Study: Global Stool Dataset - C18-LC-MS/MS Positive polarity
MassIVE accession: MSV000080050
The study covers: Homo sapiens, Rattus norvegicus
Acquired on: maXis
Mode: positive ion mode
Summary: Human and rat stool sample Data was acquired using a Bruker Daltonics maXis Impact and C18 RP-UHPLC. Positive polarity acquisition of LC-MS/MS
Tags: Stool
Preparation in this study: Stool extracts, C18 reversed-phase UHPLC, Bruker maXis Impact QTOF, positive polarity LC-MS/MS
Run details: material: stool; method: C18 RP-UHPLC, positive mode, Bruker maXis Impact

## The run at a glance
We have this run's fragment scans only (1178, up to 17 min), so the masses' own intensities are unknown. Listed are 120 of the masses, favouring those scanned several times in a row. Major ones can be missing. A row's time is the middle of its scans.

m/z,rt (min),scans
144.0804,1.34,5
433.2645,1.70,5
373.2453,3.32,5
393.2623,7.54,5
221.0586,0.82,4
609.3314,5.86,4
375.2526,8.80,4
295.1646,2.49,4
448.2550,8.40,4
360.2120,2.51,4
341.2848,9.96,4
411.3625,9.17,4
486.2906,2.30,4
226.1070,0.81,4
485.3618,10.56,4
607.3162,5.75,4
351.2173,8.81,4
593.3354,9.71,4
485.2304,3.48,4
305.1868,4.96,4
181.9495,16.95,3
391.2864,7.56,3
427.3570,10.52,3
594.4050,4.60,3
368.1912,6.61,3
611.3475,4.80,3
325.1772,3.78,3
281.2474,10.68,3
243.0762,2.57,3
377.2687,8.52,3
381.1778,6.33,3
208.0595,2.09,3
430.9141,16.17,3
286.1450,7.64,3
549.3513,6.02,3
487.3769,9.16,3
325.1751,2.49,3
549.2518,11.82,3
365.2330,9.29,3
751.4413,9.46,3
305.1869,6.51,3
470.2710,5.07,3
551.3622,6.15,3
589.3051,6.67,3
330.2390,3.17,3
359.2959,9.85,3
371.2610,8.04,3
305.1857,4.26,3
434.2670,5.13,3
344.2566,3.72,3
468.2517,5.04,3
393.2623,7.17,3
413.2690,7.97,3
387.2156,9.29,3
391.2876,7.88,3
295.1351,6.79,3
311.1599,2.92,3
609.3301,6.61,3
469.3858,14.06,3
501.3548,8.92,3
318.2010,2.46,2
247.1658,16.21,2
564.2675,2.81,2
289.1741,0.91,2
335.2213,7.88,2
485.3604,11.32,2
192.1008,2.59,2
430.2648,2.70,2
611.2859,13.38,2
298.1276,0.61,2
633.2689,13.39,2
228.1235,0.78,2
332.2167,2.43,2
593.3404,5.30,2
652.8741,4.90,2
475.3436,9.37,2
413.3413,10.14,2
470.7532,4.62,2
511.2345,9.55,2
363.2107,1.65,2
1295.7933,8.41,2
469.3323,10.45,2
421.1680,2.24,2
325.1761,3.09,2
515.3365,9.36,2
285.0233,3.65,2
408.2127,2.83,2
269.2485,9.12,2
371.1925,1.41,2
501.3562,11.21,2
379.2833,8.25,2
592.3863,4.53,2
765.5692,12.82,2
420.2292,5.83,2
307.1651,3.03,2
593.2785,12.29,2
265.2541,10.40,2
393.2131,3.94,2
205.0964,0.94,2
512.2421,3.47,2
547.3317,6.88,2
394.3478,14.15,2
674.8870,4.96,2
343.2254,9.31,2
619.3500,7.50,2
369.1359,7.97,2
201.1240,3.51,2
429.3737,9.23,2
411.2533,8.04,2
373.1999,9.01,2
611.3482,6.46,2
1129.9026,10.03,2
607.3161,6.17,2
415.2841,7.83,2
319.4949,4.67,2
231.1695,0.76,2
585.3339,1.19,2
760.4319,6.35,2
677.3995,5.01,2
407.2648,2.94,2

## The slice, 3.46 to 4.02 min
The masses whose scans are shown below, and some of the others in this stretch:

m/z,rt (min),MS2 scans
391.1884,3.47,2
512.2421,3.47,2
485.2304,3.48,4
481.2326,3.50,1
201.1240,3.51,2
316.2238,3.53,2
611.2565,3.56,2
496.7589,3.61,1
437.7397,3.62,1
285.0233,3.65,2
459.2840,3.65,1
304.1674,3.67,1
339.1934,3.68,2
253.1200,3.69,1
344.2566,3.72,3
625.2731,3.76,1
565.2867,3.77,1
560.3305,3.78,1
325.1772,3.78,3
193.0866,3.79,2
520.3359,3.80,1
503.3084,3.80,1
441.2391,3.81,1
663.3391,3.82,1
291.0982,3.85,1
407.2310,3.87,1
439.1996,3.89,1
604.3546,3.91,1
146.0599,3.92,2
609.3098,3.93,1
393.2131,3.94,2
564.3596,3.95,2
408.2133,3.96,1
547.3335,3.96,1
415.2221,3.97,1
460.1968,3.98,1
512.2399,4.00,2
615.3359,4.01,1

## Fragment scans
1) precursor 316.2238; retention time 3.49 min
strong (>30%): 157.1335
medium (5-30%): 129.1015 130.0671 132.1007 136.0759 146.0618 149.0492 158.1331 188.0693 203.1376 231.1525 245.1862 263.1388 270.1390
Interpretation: Ion C15H30N3O4+, likely [M+H]+ of C15H29N3O4; structure open. A better scan would help confirm this.
Candidates for C15H29N3O4 [M+H]+, with the chance of each: Leu-Ala-Leu, CC(C)CC(N)C(=O)NC(C)C(=O)NC(CC(C)C)C(=O)O 0.16; Ala-Leu-Ile, CCC(C)C(NC(=O)C(CC(C)C)NC(=O)C(C)N)C(=O)O 0.08; Ala-Ile-Ile, CCC(C)C(NC(=O)C(NC(=O)C(C)N)C(C)CC)C(=O)O 0.08; Ala-Ile-Leu, CCC(C)C(NC(=O)C(C)N)C(=O)NC(CC(C)C)C(=O)O 0.06; Ala-Leu-Leu, CC(C)CC(NC(=O)C(CC(C)C)NC(=O)C(C)N)C(=O)O 0.06; none of these 0.56
Fragment ions: m/z 129.1015 C6H13N2O+; m/z 132.1007 C6H14NO2+; m/z 136.0759 C8H10NO+; m/z 146.0618 C9H8NO+; m/z 157.1335 C8H17N2O+; m/z 203.1376 C9H19N2O3+; m/z 245.1862 C12H25N2O3+

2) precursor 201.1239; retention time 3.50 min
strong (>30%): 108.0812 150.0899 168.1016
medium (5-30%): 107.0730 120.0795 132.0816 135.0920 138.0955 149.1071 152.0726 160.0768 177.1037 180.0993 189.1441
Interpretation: Tentative composition C9H17N2O3+. May be an in-source fragment.

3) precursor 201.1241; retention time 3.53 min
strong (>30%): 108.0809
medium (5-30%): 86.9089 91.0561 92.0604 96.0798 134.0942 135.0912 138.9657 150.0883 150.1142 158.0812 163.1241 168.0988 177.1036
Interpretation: Tentative composition C9H17N2O3+. May be an in-source fragment.
Fragment ions: m/z 96.0798 C6H10N+; m/z 108.0809 C7H10N+; m/z 135.0912 C8H11N2+; m/z 158.0812 C7H12NO3+

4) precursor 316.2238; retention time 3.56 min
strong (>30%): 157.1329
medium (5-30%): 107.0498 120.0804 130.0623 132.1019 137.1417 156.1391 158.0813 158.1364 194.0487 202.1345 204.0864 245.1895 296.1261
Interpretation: Tentative composition C15H30N3O4+. A better scan would help confirm this.
Candidates for C15H29N3O4 [M+H]+, with the chance of each: Leu-Ala-Leu, CC(C)CC(N)C(=O)NC(C)C(=O)NC(CC(C)C)C(=O)O 0.16; Ala-Leu-Ile, CCC(C)C(NC(=O)C(CC(C)C)NC(=O)C(C)N)C(=O)O 0.08; Ala-Ile-Ile, CCC(C)C(NC(=O)C(NC(=O)C(C)N)C(C)CC)C(=O)O 0.08; Ala-Ile-Leu, CCC(C)C(NC(=O)C(C)N)C(=O)NC(CC(C)C)C(=O)O 0.06; Ala-Leu-Leu, CC(C)CC(NC(=O)C(CC(C)C)NC(=O)C(C)N)C(=O)O 0.06; none of these 0.56
Fragment ions: m/z 107.0498 C7H7O+; m/z 120.0804 C8H10N+; m/z 132.1019 C6H14NO2+; m/z 156.1391 C9H18NO+; m/z 157.1329 C8H17N2O+; m/z 158.0813 C7H12NO3+; m/z 202.1345 C12H16N3+

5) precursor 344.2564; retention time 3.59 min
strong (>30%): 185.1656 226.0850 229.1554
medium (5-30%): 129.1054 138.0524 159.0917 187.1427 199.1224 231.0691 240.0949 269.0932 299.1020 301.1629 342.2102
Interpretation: Ion C17H34N3O4+, likely [M+H]+ of C17H33N3O4; structure open. A better scan would help confirm this.
Candidates for C17H33N3O4 [M+H]+, with the chance of each: Val-Ile-Ile, CCC(C)C(NC(=O)C(NC(=O)C(N)C(C)C)C(C)CC)C(=O)O 0.19; Val-Leu-Ile, CCC(C)C(NC(=O)C(CC(C)C)NC(=O)C(N)C(C)C)C(=O)O 0.13; Val-Ile-Leu, CCC(C)C(NC(=O)C(N)C(C)C)C(=O)NC(CC(C)C)C(=O)O 0.07; Val-Leu-Leu, CC(C)CC(NC(=O)C(CC(C)C)NC(=O)C(N)C(C)C)C(=O)O 0.03; none of these 0.58
Fragment ions: m/z 159.0917 C10H11N2+; m/z 185.1656 C10H21N2O+; m/z 187.1427 C9H19N2O2+; m/z 229.1554 C11H21N2O3+

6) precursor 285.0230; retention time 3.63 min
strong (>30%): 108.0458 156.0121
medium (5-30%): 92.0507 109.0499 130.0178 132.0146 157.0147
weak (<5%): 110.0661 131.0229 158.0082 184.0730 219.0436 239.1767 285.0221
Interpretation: [M+H]+ of C10H9ClN4O2S, probably Sulfachloropyridazine, Nc1ccc(S(=O)(=O)Nc2ccc(Cl)nn2)cc1.
Candidates for C10H9ClN4O2S [M+H]+, with the chance of each: Sulfachloropyridazine, Nc1ccc(S(=O)(=O)Nc2ccc(Cl)nn2)cc1 0.84; Sulfaclozine, Nc1ccc(S(=O)(=O)Nc2cncc(Cl)n2)cc1 0.06; none of these 0.10
Fragment ions: m/z 92.0507 C6H6N+ from *c1ccc(N)cc1; m/z 108.0458 C6H6NO+; m/z 130.0178 C4H5ClN3+ from *Nc1ccc(Cl)nn1; m/z 156.0121 C6H6NO2S+ from *S(=O)(=O)c1ccc(N)cc1; m/z 285.0221 precursor

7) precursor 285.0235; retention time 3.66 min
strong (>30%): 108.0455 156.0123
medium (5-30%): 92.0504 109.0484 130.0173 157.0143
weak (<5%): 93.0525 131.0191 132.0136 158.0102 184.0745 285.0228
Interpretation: [M+H]+ of C10H9ClN4O2S, probably Sulfachloropyridazine, Nc1ccc(S(=O)(=O)Nc2ccc(Cl)nn2)cc1.
Candidates for C10H9ClN4O2S [M+H]+, with the chance of each: Sulfachloropyridazine, Nc1ccc(S(=O)(=O)Nc2ccc(Cl)nn2)cc1 0.84; Sulfaclozine, Nc1ccc(S(=O)(=O)Nc2cncc(Cl)n2)cc1 0.06; none of these 0.10
Fragment ions: m/z 92.0504 C6H6N+ from *c1ccc(N)cc1; m/z 108.0455 C6H6NO+; m/z 130.0173 C4H5ClN3+ from *Nc1ccc(Cl)nn1; m/z 156.0123 C6H6NO2S+ from *S(=O)(=O)c1ccc(N)cc1; m/z 285.0228 precursor

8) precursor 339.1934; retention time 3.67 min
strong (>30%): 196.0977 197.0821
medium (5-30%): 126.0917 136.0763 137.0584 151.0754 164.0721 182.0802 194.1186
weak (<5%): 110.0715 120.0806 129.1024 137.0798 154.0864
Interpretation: Ranked ion formulas (unconfirmed): C17H27N2O5+ 0.27.

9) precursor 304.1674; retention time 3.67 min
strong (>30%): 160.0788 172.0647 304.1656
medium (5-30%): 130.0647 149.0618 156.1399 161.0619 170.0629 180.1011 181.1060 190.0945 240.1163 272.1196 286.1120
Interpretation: Low-mass fragments fit 156.1399 C9H18NO+.

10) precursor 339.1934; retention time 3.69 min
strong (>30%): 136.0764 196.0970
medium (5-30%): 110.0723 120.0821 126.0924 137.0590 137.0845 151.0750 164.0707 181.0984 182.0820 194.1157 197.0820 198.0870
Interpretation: Tentative composition C17H27N2O5+. Another ion of the same compound would help confirm this.
Fragment ions: m/z 120.0821 C8H10N+; m/z 126.0924 C7H12NO+; m/z 136.0764 C8H10NO+; m/z 137.0590 C8H9O2+; m/z 151.0750 C9H11O2+; m/z 164.0707 C9H10NO2+; m/z 181.0984 C9H13N2O2+; m/z 182.0820 C9H12NO3+; m/z 196.0970 C10H14NO3+; m/z 197.0820 C10H13O4+

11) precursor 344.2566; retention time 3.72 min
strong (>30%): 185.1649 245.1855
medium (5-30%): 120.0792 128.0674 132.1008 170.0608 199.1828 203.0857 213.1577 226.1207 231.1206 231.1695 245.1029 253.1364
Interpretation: Ion C17H34N3O4+, likely [M+H]+ of C17H33N3O4; structure open.
Candidates for C17H33N3O4 [M+H]+, with the chance of each: Val-Ile-Ile, CCC(C)C(NC(=O)C(NC(=O)C(N)C(C)C)C(C)CC)C(=O)O 0.21; Val-Leu-Ile, CCC(C)C(NC(=O)C(CC(C)C)NC(=O)C(N)C(C)C)C(=O)O 0.17; Val-Ile-Leu, CCC(C)C(NC(=O)C(N)C(C)C)C(=O)NC(CC(C)C)C(=O)O 0.07; none of these 0.55
Fragment ions: m/z 120.0792 C8H10N+; m/z 132.1008 C6H14NO2+; m/z 170.0608 C11H8NO+; m/z 185.1649 C10H21N2O+; m/z 213.1577 C11H21N2O2+; m/z 231.1695 C11H23N2O3+; m/z 245.1855 C12H25N2O3+

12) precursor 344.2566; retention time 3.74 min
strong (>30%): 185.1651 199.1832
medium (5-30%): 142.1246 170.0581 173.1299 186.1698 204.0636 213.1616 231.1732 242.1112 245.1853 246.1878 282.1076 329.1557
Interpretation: Tentative composition C17H34N3O4+.
Candidates for C17H33N3O4 [M+H]+, with the chance of each: Val-Ile-Ile, CCC(C)C(NC(=O)C(NC(=O)C(N)C(C)C)C(C)CC)C(=O)O 0.25; Val-Leu-Ile, CCC(C)C(NC(=O)C(CC(C)C)NC(=O)C(N)C(C)C)C(=O)O 0.14; Val-Ile-Leu, CCC(C)C(NC(=O)C(N)C(C)C)C(=O)NC(CC(C)C)C(=O)O 0.06; none of these 0.55
Fragment ions: m/z 173.1299 C8H17N2O2+; m/z 185.1651 C10H21N2O+; m/z 231.1732 C16H23O+; m/z 245.1853 C12H25N2O3+; m/z 246.1878 C16H24NO+

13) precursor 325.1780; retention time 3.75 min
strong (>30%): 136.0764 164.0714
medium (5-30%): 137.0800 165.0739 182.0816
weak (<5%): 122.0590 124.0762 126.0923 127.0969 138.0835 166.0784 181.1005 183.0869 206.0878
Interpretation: Tentative composition C19H26NaO3+. Another ion of the same compound would help confirm this. Much of the strong signal is not assigned to this ion.

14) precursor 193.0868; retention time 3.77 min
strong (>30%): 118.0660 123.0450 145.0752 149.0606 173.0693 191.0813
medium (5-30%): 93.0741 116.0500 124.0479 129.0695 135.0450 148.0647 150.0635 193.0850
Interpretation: Tentative composition C11H13O3+. Much of the strong signal is not assigned to this ion.

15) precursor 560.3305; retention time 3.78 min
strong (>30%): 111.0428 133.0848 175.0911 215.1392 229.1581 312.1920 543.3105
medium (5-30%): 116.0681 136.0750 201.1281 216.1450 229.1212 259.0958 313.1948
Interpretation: Tentative composition C24H50NO13+. A better scan would help confirm this.

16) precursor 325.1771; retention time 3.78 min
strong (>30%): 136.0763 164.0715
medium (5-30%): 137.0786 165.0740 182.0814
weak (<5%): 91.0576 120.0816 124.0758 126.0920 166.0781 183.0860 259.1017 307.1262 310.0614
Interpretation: Tentative composition C19H26NaO3+. Another ion of the same compound would help confirm this. Much of the strong signal is not assigned to this ion.

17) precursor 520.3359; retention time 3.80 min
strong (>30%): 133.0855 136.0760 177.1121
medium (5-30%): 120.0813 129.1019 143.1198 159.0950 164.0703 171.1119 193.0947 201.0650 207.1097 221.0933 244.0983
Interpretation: Tentative composition C22H50NO12+. A better scan would help confirm this.
Fragment ions: m/z 133.0855 C6H13O3+; m/z 164.0703 C9H10NO2+; m/z 177.1121 C8H17O4+; m/z 244.0983 C14H14NO3+

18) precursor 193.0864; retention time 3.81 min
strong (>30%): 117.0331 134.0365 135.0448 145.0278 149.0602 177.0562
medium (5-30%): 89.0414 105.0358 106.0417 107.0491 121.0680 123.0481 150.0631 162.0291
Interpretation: Ion C11H13O3+, likely [M+H]+ of C11H12O3; structure open.
Fragment ions: m/z 107.0491 C7H7O+; m/z 117.0331 C8H5O+; m/z 135.0448 C8H7O2+; m/z 145.0278 C9H5O2+; m/z 149.0602 C9H9O2+; m/z 177.0562 C10H9O3+

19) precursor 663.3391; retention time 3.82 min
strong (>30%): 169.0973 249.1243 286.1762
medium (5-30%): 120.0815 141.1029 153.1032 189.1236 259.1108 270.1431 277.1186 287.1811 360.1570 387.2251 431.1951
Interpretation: Ion C31H47N6O10+, likely [M+H]+ of C31H46N6O10; structure open. Likely class: Polypeptides.
Candidates for C31H46N6O10 [M+H]+, with the chance of each: CC(NC(=O)C1CCCN1C(=O)C(NC(=O)C(Cc1ccccc1)NC(=O)C(N)CCC(=O)O)C(C)O)C(=O)NC(C(=O)O)C(C)C (in silico) 0.19; none of these 0.81
Fragment ions: m/z 120.0815 C8H10N+; m/z 141.1029 C7H13N2O+; m/z 153.1032 C8H13N2O+; m/z 169.0973 C8H13N2O2+; m/z 189.1236 C8H17N2O3+; m/z 249.1243 C13H17N2O3+; m/z 286.1762 C13H24N3O4+

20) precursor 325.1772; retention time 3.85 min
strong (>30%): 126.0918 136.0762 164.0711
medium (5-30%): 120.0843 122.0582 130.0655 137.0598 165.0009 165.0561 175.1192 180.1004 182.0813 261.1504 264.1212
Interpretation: Tentative composition C19H26NaO3+. Another ion of the same compound would help confirm this. Much of the strong signal is not assigned to this ion.

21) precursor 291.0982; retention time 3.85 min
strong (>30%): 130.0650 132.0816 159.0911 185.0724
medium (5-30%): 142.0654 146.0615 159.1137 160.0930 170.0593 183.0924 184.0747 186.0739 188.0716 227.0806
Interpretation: Tentatively Malonyltryptophan, O=C(O)CC(=O)NC(Cc1c[nH]c2ccccc12)C(=O)O (C14H14N2O5, [M+H]+).
Candidates for C14H14N2O5 [M+H]+, with the chance of each: Malonyltryptophan, O=C(O)CC(=O)NC(Cc1c[nH]c2ccccc12)C(=O)O 0.59; none of these 0.41
Fragment ions: m/z 130.0650 C9H8N+; m/z 132.0816 C9H10N+; m/z 142.0654 C10H8N+; m/z 146.0615 C9H8NO+; m/z 159.0911 C10H11N2+; m/z 170.0593 C11H8NO+; m/z 183.0924 C12H11N2+; m/z 184.0747 C12H10NO+; m/z 185.0724 C11H9N2O+; m/z 188.0716 C11H10NO2+; m/z 227.0806 C13H11N2O2+

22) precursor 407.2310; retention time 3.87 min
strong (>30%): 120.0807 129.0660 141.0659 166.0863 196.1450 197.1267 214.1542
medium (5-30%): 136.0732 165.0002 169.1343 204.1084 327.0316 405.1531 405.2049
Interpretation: Tentative composition C20H31N4O5+.
Candidates for C20H30N4O5 [M+H]+, with the chance of each: Gln-Ile-Phe, CCC(C)C(NC(=O)C(N)CCC(N)=O)C(=O)NC(Cc1ccccc1)C(=O)O 0.22; Gln-Leu-Phe, CC(C)CC(NC(=O)C(N)CCC(N)=O)C(=O)NC(Cc1ccccc1)C(=O)O 0.06; none of these 0.72
Fragment ions: m/z 120.0807 C8H10N+; m/z 129.0660 C5H9N2O2+; m/z 141.0659 C6H9N2O2+; m/z 166.0863 C9H12NO2+; m/z 169.1343 C9H17N2O+; m/z 196.1450 C10H18N3O+; m/z 214.1542 C10H20N3O2+

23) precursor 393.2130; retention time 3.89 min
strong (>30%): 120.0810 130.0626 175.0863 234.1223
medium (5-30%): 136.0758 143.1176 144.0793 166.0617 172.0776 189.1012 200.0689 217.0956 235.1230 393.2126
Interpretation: Ion C19H29N4O5+, likely [M+H]+ of C19H28N4O5; structure open.
Fragment ions: m/z 120.0810 C8H10N+; m/z 136.0758 C8H10NO+; m/z 143.1176 C7H15N2O+; m/z 144.0793 C10H10N+; m/z 166.0617 C7H8N3O2+; m/z 172.0776 C11H10NO+; m/z 175.0863 C10H11N2O+; m/z 189.1012 C11H13N2O+; m/z 234.1223 C12H16N3O2+; m/z 393.2126 precursor

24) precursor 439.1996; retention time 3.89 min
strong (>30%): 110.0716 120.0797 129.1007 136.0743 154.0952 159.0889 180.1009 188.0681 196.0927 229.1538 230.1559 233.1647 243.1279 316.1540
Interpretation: Tentatively CC(N)C(=O)NC(Cc1ccc(O)cc1)C(=O)NC(Cc1c[nH]c2ccccc12)C(=O)O or a related isomer (C23H26N4O5, [M+H]+). A better scan would help confirm this.
Candidates for C23H26N4O5 [M+H]+, with the chance of each: CC(N)C(=O)NC(Cc1ccc(O)cc1)C(=O)NC(Cc1c[nH]c2ccccc12)C(=O)O 0.36; none of these 0.64
Fragment ions: m/z 110.0716 C5H8N3+; m/z 120.0797 C8H10N+; m/z 129.1007 C6H13N2O+; m/z 180.1009 C10H14NO2+; m/z 196.0927 C5H14N3O5+; m/z 229.1538 C11H21N2O3+; m/z 233.1647 C14H21N2O+; m/z 316.1540 C18H22NO4+

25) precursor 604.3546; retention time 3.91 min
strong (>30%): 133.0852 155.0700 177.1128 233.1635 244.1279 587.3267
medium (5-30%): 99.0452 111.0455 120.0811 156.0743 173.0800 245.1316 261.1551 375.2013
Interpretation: Tentative composition C26H54NO14+. A better scan would help confirm this.
Fragment ions: m/z 99.0452 C5H7O2+; m/z 111.0455 C6H7O2+; m/z 133.0852 C6H13O3+; m/z 155.0700 C8H11O3+; m/z 173.0800 C8H13O4+; m/z 177.1128 C8H17O4+; m/z 587.3267 C26H51O14+

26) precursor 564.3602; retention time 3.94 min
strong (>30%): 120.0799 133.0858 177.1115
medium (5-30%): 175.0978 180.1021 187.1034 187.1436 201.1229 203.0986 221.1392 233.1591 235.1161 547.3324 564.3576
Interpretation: Tentative composition C24H54NO13+.
Fragment ions: m/z 133.0858 C6H13O3+; m/z 175.0978 C8H15O4+; m/z 177.1115 C8H17O4+; m/z 180.1021 C10H14NO2+; m/z 221.1392 C10H21O5+; m/z 235.1161 C10H19O6+; m/z 547.3324 C24H51O13+; m/z 564.3576 precursor

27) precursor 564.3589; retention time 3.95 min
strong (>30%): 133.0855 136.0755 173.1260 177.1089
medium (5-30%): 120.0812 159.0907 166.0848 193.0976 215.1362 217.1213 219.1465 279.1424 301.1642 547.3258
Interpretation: Tentative composition C24H54NO13+.
Fragment ions: m/z 133.0855 C6H13O3+; m/z 166.0848 C9H12NO2+; m/z 217.1213 C14H17O2+; m/z 279.1424 C12H23O7+; m/z 301.1642 C15H25O6+

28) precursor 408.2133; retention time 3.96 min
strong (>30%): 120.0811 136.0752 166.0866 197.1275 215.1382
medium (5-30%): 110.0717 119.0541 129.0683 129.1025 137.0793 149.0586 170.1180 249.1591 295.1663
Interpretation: Ion C20H30N3O6+, likely [M+H]+ of C20H29N3O6; structure open. A better scan would help confirm this.
Candidates for C20H29N3O6 [M+H]+, with the chance of each: Glu-Ile-Phe, CCC(C)C(NC(=O)C(N)CCC(=O)O)C(=O)NC(Cc1ccccc1)C(=O)O 0.12; Glu-Leu-Phe, CC(C)CC(NC(=O)C(N)CCC(=O)O)C(=O)NC(Cc1ccccc1)C(=O)O 0.06; none of these 0.82
Fragment ions: m/z 110.0717 C5H8N3+; m/z 120.0811 C8H10N+; m/z 129.0683 C10H9+; m/z 129.1025 C6H13N2O+; m/z 136.0752 C8H10NO+; m/z 166.0866 C9H12NO2+; m/z 170.1180 C9H16NO2+; m/z 197.1275 C10H17N2O2+; m/z 215.1382 C10H19N2O3+; m/z 249.1591 C14H21N2O2+; m/z 295.1663 C15H23N2O4+

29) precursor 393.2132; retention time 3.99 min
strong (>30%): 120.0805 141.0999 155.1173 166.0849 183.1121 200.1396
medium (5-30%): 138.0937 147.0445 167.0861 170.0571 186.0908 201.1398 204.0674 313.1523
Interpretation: Tentatively Asn-Leu-Phe, CC(C)CC(NC(=O)C(N)CC(N)=O)C(=O)NC(Cc1ccccc1)C(=O)O or a related isomer (C19H28N4O5, [M+H]+). A better scan would help confirm this.
Fragment ions: m/z 120.0805 C8H10N+; m/z 147.0445 C9H7O2+; m/z 155.1173 C8H15N2O+; m/z 170.0571 C6H8N3O3+; m/z 183.1121 C9H15N2O2+; m/z 186.0908 C12H12NO+; m/z 200.1396 C9H18N3O2+; m/z 201.1398 C13H17N2+; m/z 204.0674 C11H10NO3+

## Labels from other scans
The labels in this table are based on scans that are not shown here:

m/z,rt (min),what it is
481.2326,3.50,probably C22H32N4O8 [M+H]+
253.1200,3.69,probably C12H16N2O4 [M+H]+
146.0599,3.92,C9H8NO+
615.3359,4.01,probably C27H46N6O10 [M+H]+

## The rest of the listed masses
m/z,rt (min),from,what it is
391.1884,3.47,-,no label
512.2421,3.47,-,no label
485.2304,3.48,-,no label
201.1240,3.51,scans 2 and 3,tentatively C9H17N2O3+
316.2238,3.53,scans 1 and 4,probably C15H29N3O4 [M+H]+
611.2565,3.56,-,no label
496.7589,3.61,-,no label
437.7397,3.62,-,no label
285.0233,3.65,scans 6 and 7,"likely Sulfachloropyridazine, C10H9ClN4O2S [M+H]+, often an added standard"
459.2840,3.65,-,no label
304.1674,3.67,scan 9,no label
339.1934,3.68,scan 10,tentatively C17H27N2O5+
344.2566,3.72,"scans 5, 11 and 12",probably C17H33N3O4 [M+H]+
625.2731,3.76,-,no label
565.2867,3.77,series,"likely an ethoxylated polymer, in a series with steps of C2H4O"
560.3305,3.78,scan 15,"tentatively C24H50NO13+, in a PEG-type series, so probably a contaminant"
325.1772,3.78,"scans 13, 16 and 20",tentatively C19H26NaO3+ (the spectrum may be mixed)
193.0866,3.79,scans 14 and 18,probably C11H12O3 [M+H]+
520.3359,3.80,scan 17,"tentatively C22H50NO12+, in a PEG-type series, so probably a contaminant"
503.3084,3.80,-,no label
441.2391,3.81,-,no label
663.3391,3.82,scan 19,probably C31H46N6O10 [M+H]+
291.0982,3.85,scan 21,"tentatively Malonyltryptophan, C14H14N2O5 [M+H]+"
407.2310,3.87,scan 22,tentatively C20H31N4O5+
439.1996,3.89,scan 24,"tentatively CC(N)C(=O)NC(Cc1ccc(O)cc1)C(=O)NC(Cc1c[nH]c2ccccc12)C(=O)O or an isomer, C23H26N4O5 [M+H]+"
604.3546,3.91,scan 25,"tentatively C26H54NO14+, in a PEG-type series, so probably a contaminant"
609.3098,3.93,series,"likely an ethoxylated polymer, in a series with steps of C2H4O"
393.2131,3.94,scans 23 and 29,"tentatively Asn-Leu-Phe or an isomer, C19H28N4O5 [M+H]+"
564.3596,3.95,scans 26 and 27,"tentatively C24H54NO13+, in a PEG-type series, so probably a contaminant"
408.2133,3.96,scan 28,probably C20H29N3O6 [M+H]+
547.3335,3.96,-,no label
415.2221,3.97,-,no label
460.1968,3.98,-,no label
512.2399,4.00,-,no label